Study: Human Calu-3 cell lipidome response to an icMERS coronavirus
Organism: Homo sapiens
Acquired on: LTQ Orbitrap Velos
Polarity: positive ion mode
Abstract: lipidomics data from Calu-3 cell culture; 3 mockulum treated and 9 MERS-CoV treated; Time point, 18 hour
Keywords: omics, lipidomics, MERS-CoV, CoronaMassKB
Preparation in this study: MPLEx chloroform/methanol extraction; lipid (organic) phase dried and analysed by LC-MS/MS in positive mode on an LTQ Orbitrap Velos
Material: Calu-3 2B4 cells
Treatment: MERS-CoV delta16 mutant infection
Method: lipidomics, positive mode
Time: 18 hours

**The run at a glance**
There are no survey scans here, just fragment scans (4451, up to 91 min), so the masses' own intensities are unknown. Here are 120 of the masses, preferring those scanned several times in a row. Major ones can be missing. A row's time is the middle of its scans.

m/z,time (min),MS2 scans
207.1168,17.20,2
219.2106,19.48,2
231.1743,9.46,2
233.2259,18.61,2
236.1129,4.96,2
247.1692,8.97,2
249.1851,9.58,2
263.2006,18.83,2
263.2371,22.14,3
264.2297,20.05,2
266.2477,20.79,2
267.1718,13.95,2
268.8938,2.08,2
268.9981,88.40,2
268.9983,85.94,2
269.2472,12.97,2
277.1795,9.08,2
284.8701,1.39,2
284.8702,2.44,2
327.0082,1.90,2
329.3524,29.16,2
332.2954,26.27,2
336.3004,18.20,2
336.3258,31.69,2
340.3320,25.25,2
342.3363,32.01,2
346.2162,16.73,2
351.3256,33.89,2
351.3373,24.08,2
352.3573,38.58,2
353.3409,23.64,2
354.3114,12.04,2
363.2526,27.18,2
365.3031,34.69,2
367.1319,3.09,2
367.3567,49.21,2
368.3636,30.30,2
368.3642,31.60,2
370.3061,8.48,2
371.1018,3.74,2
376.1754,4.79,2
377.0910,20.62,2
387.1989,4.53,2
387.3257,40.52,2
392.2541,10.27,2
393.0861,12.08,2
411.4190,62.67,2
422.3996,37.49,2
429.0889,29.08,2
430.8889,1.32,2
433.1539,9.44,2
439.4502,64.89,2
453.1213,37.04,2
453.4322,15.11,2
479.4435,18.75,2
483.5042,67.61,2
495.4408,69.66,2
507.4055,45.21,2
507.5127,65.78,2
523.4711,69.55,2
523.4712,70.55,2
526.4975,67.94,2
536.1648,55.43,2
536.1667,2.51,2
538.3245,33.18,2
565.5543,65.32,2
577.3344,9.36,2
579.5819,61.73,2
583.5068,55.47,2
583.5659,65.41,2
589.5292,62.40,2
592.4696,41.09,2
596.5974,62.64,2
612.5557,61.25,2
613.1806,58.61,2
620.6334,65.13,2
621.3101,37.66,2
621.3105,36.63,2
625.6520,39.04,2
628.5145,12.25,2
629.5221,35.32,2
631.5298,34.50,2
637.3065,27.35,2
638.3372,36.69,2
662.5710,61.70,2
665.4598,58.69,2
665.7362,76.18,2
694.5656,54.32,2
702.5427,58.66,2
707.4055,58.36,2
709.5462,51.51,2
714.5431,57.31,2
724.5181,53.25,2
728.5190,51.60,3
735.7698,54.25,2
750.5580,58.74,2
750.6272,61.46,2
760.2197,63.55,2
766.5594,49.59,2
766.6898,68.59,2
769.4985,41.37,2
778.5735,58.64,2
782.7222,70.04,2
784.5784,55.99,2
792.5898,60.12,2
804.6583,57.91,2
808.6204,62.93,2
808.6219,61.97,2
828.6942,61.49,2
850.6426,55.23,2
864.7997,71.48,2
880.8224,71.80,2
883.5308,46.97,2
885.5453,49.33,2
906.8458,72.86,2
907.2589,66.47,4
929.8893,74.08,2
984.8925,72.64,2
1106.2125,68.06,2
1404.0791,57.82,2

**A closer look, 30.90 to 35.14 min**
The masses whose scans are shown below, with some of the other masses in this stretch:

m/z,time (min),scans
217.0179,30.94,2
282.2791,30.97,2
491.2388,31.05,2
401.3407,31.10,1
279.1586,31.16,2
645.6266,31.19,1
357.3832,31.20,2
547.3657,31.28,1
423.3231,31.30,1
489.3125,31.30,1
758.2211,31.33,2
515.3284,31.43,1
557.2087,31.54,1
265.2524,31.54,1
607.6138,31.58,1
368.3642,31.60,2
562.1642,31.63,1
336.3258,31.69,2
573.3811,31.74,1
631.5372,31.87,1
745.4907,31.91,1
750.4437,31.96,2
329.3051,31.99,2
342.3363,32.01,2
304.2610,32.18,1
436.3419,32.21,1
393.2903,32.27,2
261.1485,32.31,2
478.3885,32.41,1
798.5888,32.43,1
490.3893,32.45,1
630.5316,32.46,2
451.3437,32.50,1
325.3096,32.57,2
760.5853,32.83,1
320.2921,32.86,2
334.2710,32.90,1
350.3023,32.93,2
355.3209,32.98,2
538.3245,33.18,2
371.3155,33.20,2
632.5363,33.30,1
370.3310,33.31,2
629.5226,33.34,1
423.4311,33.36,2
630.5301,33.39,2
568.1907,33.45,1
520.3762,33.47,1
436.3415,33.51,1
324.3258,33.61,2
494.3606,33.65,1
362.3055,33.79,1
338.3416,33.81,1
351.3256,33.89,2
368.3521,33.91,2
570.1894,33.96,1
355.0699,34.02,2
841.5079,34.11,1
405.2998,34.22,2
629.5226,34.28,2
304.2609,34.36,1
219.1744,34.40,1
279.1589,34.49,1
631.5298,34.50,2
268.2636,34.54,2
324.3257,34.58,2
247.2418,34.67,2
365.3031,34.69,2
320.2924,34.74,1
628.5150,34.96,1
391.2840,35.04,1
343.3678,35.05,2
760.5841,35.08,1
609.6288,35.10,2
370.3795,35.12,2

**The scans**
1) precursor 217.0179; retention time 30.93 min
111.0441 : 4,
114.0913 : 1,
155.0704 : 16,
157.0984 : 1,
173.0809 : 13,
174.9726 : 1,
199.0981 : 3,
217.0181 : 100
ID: Low-mass fragments fit 111.0441 C6H7O2+. No confident formula. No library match.

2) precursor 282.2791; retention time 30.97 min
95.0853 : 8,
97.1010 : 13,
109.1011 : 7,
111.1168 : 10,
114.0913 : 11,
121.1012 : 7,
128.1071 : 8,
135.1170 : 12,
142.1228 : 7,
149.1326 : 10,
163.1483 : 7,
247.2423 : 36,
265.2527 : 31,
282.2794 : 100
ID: Tentatively the lipid FA 18:1 amide (C18H35NO, [M+H]+). (p = 0.61).
Peak assignments: 95.0853 C7H11+ (loss of C11H25NO); 97.1010 C7H13+ (loss of C11H23NO); 109.1011 C8H13+ (loss of C10H23NO); 111.1168 C8H15+ (loss of C10H21NO); 114.0913 C6H12NO+ (loss of C12H24); 121.1012 C9H13+; 128.1071 C7H14NO+ (loss of C11H22); 135.1170 C10H15+; 142.1228 C8H16NO+ (loss of C10H20); 149.1326 C11H17+; 247.2423 C18H31+ (loss of H2O + NH3); 265.2527 C18H33O+ (loss of NH3); 282.2794 C18H36NO+ (precursor)

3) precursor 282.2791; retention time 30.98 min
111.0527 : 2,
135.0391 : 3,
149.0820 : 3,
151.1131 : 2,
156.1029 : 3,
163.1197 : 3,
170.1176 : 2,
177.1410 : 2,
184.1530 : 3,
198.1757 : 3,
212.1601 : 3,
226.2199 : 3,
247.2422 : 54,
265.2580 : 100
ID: Best ion formula, uncertain: C18H36NO+. Some main peaks are unassigned, so the spectrum may be mixed.

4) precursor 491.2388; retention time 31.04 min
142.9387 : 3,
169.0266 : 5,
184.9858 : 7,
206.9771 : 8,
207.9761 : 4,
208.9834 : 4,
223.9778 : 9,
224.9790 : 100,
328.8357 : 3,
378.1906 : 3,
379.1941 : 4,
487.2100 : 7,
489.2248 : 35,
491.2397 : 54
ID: Best ion formula, uncertain: C25H35N2O8+. This scan alone may not settle the call.

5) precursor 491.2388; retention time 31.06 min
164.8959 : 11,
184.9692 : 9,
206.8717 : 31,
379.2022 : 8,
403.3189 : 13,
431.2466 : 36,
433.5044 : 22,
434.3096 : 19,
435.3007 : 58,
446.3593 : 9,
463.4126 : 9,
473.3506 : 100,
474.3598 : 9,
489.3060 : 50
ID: Best ion formula, uncertain: C25H35N2O8+. This scan alone may not settle the call.

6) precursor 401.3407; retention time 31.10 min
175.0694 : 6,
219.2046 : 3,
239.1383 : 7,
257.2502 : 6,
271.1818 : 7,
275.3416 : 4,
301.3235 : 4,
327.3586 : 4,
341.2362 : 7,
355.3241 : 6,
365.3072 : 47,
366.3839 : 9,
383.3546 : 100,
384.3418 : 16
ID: Best ion formula, uncertain: C27H45O2+. This scan alone may not settle the call. Some main peaks are unassigned, so the spectrum may be mixed.

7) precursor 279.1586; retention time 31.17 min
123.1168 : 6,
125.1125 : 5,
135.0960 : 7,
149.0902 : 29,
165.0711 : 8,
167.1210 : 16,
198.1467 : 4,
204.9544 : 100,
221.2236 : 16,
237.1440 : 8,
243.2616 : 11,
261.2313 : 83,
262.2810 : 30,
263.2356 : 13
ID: The ion is C16H23O4+. This scan alone may not settle the call. Some main peaks are unassigned, so the spectrum may be mixed.

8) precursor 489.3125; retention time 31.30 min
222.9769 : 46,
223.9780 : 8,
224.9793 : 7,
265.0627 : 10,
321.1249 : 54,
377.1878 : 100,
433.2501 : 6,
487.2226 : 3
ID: C29H46O4P+; most likely C29H45O4P as [M+H]+. No structure assigned. (p = 0.88).
Structure candidates for C29H45O4P [M+H]+, most likely first: bis(2,4-ditert-butylphenyl) methyl phosphate, COP(=O)(Oc1ccc(C(C)(C)C)cc1C(C)(C)C)Oc1ccc(C(C)(C)C)cc1C(C)(C)C: 0.37; none of these: 0.63
Peak assignments: 265.0627 C13H14O4P+; 321.1249 C17H22O4P+ (loss of C12H24); 377.1878 C21H30O4P+ (loss of C8H16); 433.2501 C25H38O4P+ (loss of C4H8)

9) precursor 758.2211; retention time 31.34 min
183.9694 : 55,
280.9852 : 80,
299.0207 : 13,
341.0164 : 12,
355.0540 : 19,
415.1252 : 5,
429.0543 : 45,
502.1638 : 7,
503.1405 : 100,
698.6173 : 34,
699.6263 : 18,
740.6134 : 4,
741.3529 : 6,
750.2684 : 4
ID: Likely siloxane background ion. This scan alone may not settle the call. (p = 0.93)

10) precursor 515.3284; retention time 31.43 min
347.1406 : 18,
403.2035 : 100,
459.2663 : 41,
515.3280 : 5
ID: C31H48O4P+; most likely C31H47O4P as [M+H]+. No structure assigned. (p = 0.85).
Peak assignments: 347.1406 C19H24O4P+ (loss of C12H24); 403.2035 C23H32O4P+ (loss of C8H16); 459.2663 C27H40O4P+ (loss of C4H8); 515.3280 C31H48O4P+ (precursor)

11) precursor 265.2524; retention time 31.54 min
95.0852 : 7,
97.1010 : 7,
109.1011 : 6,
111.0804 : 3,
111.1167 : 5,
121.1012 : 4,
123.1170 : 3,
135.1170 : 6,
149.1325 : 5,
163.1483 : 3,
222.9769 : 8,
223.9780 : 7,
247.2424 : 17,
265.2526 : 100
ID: The ion is C18H33O+. (p = 1.00). Class: Fatty Acyls.
Peak assignments: 95.0852 C7H11+ (loss of C11H22O); 97.1010 C7H13+ (loss of C11H20O); 109.1011 C8H13+ (loss of C10H20O); 111.0804 C7H11O+ (loss of C11H22); 111.1167 C8H15+ (loss of C10H18O); 121.1012 C9H13+ (loss of C9H20O); 123.1170 C9H15+ (loss of C9H18O); 135.1170 C10H15+ (loss of C8H18O); 149.1325 C11H17+ (loss of C7H16O); 163.1483 C12H19+ (loss of C6H14O); 247.2424 C18H31+ (loss of H2O); 265.2526 C18H33O+ (precursor)

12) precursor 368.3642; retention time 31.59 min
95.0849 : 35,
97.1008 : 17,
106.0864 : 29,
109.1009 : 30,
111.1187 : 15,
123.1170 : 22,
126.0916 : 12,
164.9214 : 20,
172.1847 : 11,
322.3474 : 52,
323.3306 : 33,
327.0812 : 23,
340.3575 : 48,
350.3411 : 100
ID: Low-mass fragments fit 126.0916 C7H12NO+, 123.1170 C9H15+, 109.1009 C8H13+, 106.0864 C4H12NO2+, 97.1008 C7H13+, 95.0849 C7H11+. No confident formula. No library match.

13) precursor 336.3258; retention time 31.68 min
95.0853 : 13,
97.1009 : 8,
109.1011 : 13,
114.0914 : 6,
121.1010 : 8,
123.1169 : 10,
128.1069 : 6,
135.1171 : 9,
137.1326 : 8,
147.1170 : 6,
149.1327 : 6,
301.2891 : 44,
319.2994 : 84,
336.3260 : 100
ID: The ion is C22H42NO+. (p = 0.98).
Peak assignments: 95.0853 C7H11+; 97.1009 C7H13+; 109.1011 C8H13+; 114.0914 C6H12NO+; 121.1010 C9H13+; 123.1169 C9H15+; 128.1069 C7H14NO+; 135.1171 C10H15+; 137.1326 C10H17+ (loss of C12H25NO); 147.1170 C11H15+; 149.1327 C11H17+ (loss of C11H25NO); 301.2891 C22H37+ (loss of H2O + NH3); 319.2994 C22H39O+ (loss of NH3); 336.3260 C22H42NO+ (precursor)

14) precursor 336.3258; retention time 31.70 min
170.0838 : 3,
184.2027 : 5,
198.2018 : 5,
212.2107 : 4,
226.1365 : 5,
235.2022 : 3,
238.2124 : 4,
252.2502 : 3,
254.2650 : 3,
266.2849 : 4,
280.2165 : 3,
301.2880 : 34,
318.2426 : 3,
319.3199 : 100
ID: The ion is C22H42NO+. This scan alone may not settle the call. Some main peaks are unassigned, so the spectrum may be mixed.

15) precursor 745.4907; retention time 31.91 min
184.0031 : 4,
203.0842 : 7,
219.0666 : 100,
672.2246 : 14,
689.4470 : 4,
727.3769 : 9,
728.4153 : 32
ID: Tentatively CC(C)(C)c1cc(O)ccc1Cn1c(=O)n(Cc2cc(C(C)(C)C)c(O)c(C(C)(C)C)c2)c(=O)n(Cc2cc(C(C)(C)C)c(O)c(C(C)(C)C)c2)c1=O or a related isomer (C44H61N3O6, [M+NH4]+). Another ion of the same compound would help confirm this. (p = 0.51).
Peak assignments: 219.0666 C13H7N4+

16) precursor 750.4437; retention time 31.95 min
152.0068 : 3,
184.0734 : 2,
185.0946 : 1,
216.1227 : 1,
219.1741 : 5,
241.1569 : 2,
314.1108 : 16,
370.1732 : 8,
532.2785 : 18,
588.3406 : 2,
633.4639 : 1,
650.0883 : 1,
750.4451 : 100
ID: Elutes with scan 15, and the two masses fit one molecule, C44H61N3O6, as [M+NH4]+ there and [M+Na]+ here. The ion is then C44H61N3NaO6+.
Structure candidates for C44H61N3O6 [M+Na]+, most likely first: CC(C)(C)c1cc(Cn2c(=O)n(Cc3cc(C(C)(C)C)c(O)c(C(C)(C)C)c3)c(=O)n(Cc3cc(C(C)(C)C)c(O)c(C(C)(C)C)c3)c2=O)ccc1O: 0.24; CCCCc1cc(O)ccc1Cn1c(=O)n(Cc2cc(CCCC)c(O)c(CCCC)c2)c(=O)n(Cc2cc(CCCC)c(O)c(CCCC)c2)c1=O: 0.03; none of these: 0.73
Peak assignments: 152.0068 C3H3N3NaO3+; 219.1741 C15H23O+; 241.1569 C15H22NaO+; 314.1108 C14H17N3NaO4+; 370.1732 C18H25N3NaO4+; 588.3406 C33H47N3NaO5+ (loss of C11H14O); 750.4451 C44H61N3NaO6+ (precursor)

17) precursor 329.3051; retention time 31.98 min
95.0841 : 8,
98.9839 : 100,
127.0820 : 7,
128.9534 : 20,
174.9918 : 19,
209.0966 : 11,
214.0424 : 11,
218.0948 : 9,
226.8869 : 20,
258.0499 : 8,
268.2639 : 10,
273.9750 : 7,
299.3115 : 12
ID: Best ion formula, uncertain: C20H41O3+. This scan alone may not settle the call.

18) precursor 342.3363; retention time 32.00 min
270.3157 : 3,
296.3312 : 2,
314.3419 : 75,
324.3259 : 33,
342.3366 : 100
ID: C21H44NO2+; most likely C21H43NO2 as [M+H]+. No structure assigned. (p = 0.89).
Peak assignments: 314.3419 C20H44NO+ (loss of CO); 324.3259 C21H42NO+ (loss of H2O); 342.3366 C21H44NO2+ (precursor)

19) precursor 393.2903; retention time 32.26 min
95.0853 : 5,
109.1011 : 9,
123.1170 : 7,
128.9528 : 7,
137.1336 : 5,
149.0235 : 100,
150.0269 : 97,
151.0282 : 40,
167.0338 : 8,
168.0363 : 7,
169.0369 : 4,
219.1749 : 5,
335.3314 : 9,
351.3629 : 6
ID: Low-mass fragments fit 123.1170 C9H15+, 109.1011 C8H13+. No confident formula. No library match.

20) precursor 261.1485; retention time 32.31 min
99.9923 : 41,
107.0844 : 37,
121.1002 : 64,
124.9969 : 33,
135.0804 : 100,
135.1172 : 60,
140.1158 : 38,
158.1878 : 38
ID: Best ion formula, uncertain: C16H21O3+. This scan alone may not settle the call.

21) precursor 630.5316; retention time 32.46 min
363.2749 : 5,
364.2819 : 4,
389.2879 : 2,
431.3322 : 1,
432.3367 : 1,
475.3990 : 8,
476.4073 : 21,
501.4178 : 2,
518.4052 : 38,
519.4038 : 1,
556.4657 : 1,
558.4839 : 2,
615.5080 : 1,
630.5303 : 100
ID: Candidate ion formulas, none certain: C36H72NO7+ 0.30. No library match.

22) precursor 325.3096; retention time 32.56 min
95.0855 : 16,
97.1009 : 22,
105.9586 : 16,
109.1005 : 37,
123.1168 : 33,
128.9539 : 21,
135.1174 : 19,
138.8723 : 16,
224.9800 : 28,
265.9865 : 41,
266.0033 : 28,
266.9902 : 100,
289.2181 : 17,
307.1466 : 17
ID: Best ion formula, uncertain: C21H41O2+.

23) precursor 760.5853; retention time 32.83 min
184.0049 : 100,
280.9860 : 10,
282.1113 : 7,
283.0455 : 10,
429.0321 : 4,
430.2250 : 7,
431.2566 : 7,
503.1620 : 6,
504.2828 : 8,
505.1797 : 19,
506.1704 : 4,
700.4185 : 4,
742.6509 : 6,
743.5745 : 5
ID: Best ion formula, uncertain: C42H83NO8P+. This scan alone may not settle the call. Some main peaks are unassigned, so the spectrum may be mixed.

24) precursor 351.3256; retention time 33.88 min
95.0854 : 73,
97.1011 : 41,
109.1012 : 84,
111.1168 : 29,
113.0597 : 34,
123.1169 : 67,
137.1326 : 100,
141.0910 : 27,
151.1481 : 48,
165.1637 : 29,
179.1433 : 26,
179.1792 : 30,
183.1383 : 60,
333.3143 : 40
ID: The ion is C23H43O2+. (p = 0.98).
Peak assignments: 95.0854 C7H11+; 97.1011 C7H13+; 109.1012 C8H13+; 111.1168 C8H15+; 113.0597 C6H9O2+; 123.1169 C9H15+; 137.1326 C10H17+; 141.0910 C8H13O2+; 151.1481 C11H19+; 165.1637 C12H21+ (loss of C11H22O2); 179.1433 C12H19O+ (loss of C11H24O); 179.1792 C13H23+ (loss of C10H20O2); 183.1383 C11H19O2+ (loss of C12H24); 333.3143 C23H41O+ (loss of H2O)

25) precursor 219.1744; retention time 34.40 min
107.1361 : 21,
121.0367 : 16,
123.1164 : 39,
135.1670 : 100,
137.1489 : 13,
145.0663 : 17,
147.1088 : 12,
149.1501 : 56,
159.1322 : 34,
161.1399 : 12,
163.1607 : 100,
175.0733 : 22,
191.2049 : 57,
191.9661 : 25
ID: Low-mass fragments fit 123.1164 C9H15+. No confident formula. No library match.

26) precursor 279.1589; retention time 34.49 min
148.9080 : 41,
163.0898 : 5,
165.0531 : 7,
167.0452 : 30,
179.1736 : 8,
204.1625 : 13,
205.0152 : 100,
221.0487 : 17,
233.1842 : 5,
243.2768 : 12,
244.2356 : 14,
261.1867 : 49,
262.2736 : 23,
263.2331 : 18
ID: The ion is C16H23O4+. This scan alone may not settle the call. Some main peaks are unassigned, so the spectrum may be mixed.

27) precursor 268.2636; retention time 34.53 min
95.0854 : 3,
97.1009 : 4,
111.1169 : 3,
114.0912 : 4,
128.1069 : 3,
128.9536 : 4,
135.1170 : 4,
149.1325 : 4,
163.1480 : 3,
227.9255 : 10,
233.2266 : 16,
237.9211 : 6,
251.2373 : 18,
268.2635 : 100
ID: Best ion formula, uncertain: C17H34NO+. (p = 0.88).
Peak assignments: 95.0854 C7H11+ (loss of C10H23NO); 97.1009 C7H13+ (loss of C10H21NO); 111.1169 C8H15+ (loss of C9H19NO); 114.0912 C6H12NO+ (loss of C11H22); 128.1069 C7H14NO+ (loss of C10H20); 135.1170 C10H15+; 233.2266 C17H29+ (loss of H2O + NH3); 251.2373 C17H31O+ (loss of NH3); 268.2635 C17H34NO+ (precursor)

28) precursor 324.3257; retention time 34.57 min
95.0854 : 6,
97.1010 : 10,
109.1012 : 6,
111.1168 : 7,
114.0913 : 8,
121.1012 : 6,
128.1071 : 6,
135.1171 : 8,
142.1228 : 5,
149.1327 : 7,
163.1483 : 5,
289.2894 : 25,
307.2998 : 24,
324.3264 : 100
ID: C21H42NO+; most likely C21H41NO as [M+H]+. No structure assigned. (p = 0.94). Class: Fatty Acyls.
Peak assignments: 95.0854 C7H11+; 97.1010 C7H13+; 109.1012 C8H13+; 111.1168 C8H15+; 114.0913 C6H12NO+; 121.1012 C9H13+; 128.1071 C7H14NO+ (loss of C14H28); 135.1171 C10H15+; 142.1228 C8H16NO+ (loss of C13H26); 149.1327 C11H17+; 163.1483 C12H19+; 289.2894 C21H37+ (loss of H2O + NH3); 307.2998 C21H39O+ (loss of NH3); 324.3264 C21H42NO+ (precursor)

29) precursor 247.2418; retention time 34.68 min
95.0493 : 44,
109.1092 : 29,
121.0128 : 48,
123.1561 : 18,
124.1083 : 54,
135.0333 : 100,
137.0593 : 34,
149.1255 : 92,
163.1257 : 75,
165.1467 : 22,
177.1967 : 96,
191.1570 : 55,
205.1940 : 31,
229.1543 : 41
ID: Losses from the precursor: C3H6 to 205.1940. No confident formula. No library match.

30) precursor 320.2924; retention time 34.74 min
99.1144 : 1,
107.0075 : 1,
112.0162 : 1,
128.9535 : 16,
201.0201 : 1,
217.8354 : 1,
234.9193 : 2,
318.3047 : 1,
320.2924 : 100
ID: Best ion formula, uncertain: C19H39NNaO+. Another ion of the same compound would help confirm this.

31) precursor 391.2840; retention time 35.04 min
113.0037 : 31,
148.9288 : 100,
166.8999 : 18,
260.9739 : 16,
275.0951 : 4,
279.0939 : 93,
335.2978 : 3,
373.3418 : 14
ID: Best ion formula, uncertain: C24H39O4+. This scan alone may not settle the call. Some main peaks are unassigned, so the spectrum may be mixed.

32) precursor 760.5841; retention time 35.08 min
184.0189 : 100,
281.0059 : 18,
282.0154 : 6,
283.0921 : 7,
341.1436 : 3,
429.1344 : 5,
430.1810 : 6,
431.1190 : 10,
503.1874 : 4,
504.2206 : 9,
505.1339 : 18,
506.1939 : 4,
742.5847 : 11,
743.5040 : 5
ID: Best ion formula, uncertain: C42H83NO8P+. This scan alone may not settle the call. Some main peaks are unassigned, so the spectrum may be mixed.

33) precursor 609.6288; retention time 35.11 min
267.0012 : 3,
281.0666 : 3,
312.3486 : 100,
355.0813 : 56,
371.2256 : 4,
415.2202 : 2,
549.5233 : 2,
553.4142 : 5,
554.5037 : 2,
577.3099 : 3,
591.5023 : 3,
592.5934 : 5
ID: Likely siloxane background ion. This scan alone may not settle the call. (p = 0.93)

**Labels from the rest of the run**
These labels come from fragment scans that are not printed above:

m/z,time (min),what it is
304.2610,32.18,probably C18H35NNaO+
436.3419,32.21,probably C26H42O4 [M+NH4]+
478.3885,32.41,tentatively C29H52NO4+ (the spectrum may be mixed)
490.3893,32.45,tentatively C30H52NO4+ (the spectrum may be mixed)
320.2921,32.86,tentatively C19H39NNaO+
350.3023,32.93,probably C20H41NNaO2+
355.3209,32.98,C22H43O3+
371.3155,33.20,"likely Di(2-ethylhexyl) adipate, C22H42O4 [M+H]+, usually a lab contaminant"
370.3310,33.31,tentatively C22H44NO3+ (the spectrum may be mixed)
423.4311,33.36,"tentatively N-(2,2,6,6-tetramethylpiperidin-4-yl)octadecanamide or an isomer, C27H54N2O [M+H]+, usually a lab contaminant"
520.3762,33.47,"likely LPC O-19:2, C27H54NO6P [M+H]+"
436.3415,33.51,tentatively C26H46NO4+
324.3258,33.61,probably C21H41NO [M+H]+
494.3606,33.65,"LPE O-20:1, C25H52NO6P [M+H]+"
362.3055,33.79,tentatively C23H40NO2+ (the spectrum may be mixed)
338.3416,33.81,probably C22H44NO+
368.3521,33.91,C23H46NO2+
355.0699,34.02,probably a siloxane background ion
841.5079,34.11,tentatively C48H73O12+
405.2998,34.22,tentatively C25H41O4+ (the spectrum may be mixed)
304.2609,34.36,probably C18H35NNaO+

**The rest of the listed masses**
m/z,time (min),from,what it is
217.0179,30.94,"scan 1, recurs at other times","unassigned (perhaps background, or a peak's tail)"
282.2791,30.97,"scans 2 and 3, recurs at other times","tentatively FA 18:1 amide, C18H35NO [M+H]+, usually a lab contaminant (perhaps background, or a peak's tail)"
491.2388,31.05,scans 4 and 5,tentatively C25H35N2O8+
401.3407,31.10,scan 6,tentatively C27H45O2+ (the spectrum may be mixed)
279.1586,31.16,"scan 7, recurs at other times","probably C16H23O4+ (the spectrum may be mixed) (perhaps background, or a peak's tail)"
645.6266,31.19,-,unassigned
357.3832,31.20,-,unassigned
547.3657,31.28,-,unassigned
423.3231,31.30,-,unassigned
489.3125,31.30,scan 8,probably C29H45O4P [M+H]+
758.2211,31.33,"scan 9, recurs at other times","probably a siloxane background ion (perhaps background, or a peak's tail)"
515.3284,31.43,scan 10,probably C31H47O4P [M+H]+
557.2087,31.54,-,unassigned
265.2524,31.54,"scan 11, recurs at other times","C18H33O+ (perhaps background, or a peak's tail)"
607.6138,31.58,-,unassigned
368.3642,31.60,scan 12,unassigned
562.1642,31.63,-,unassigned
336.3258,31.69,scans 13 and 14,C22H42NO+
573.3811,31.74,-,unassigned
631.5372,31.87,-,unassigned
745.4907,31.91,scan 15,"tentatively CC(C)(C)c1cc(O)ccc1Cn1c(=O)n(Cc2cc(C(C)(C)C)c(O)c(C(C)(C)C)c2)c(=O)n(Cc2cc(C(C)(C)C)c(O)c(C(C)(C)C)c2)c1=O or an isomer, C44H61N3O6 [M+NH4]+, usually a lab contaminant"
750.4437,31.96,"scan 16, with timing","probably [M+Na]+ of the molecule that gives 745.4907 (C44H61N3O6), usually a lab contaminant"
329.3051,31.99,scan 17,tentatively C20H41O3+
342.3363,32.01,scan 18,probably C21H43NO2 [M+H]+
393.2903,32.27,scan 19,unassigned
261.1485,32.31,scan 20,tentatively C16H21O3+
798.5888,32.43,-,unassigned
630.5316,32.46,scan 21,unassigned
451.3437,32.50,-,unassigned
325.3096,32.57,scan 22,tentatively C21H41O2+
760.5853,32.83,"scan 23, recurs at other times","tentatively C42H83NO8P+ (the spectrum may be mixed) (perhaps background, or a peak's tail)"
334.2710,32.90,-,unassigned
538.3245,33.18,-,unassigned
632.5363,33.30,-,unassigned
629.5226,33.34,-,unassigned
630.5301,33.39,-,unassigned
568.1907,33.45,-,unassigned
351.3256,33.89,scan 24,C23H43O2+
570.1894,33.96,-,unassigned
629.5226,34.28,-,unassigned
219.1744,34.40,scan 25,unassigned
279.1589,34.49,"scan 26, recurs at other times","probably C16H23O4+ (the spectrum may be mixed) (perhaps background, or a peak's tail)"
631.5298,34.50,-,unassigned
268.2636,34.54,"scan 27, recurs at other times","tentatively C17H34NO+ (perhaps background, or a peak's tail)"
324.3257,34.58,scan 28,probably C21H41NO [M+H]+
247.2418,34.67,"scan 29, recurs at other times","unassigned (perhaps background, or a peak's tail)"
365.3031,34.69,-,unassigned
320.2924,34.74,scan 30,tentatively C19H39NNaO+
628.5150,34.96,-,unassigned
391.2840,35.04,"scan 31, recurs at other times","tentatively C24H39O4+ (the spectrum may be mixed) (perhaps background, or a peak's tail)"
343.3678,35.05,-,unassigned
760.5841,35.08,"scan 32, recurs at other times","tentatively C42H83NO8P+ (the spectrum may be mixed) (perhaps background, or a peak's tail)"
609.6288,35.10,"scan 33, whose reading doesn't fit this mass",unassigned
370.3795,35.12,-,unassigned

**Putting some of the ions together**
- At 31.91 min, 2 masses probably come from one molecule, tentatively CC(C)(C)c1cc(O)ccc1Cn1c(=O)n(Cc2cc(C(C)(C)C)c(O)c(C(C)(C)C)c2)c(=O)n(Cc2cc(C(C)(C)C)c(O)c(C(C)(C)C)c2)c1=O or an isomer (C44H61N3O6), usually a lab contaminant: 745.4907 [M+NH4]+ and 750.4437 [M+Na]+.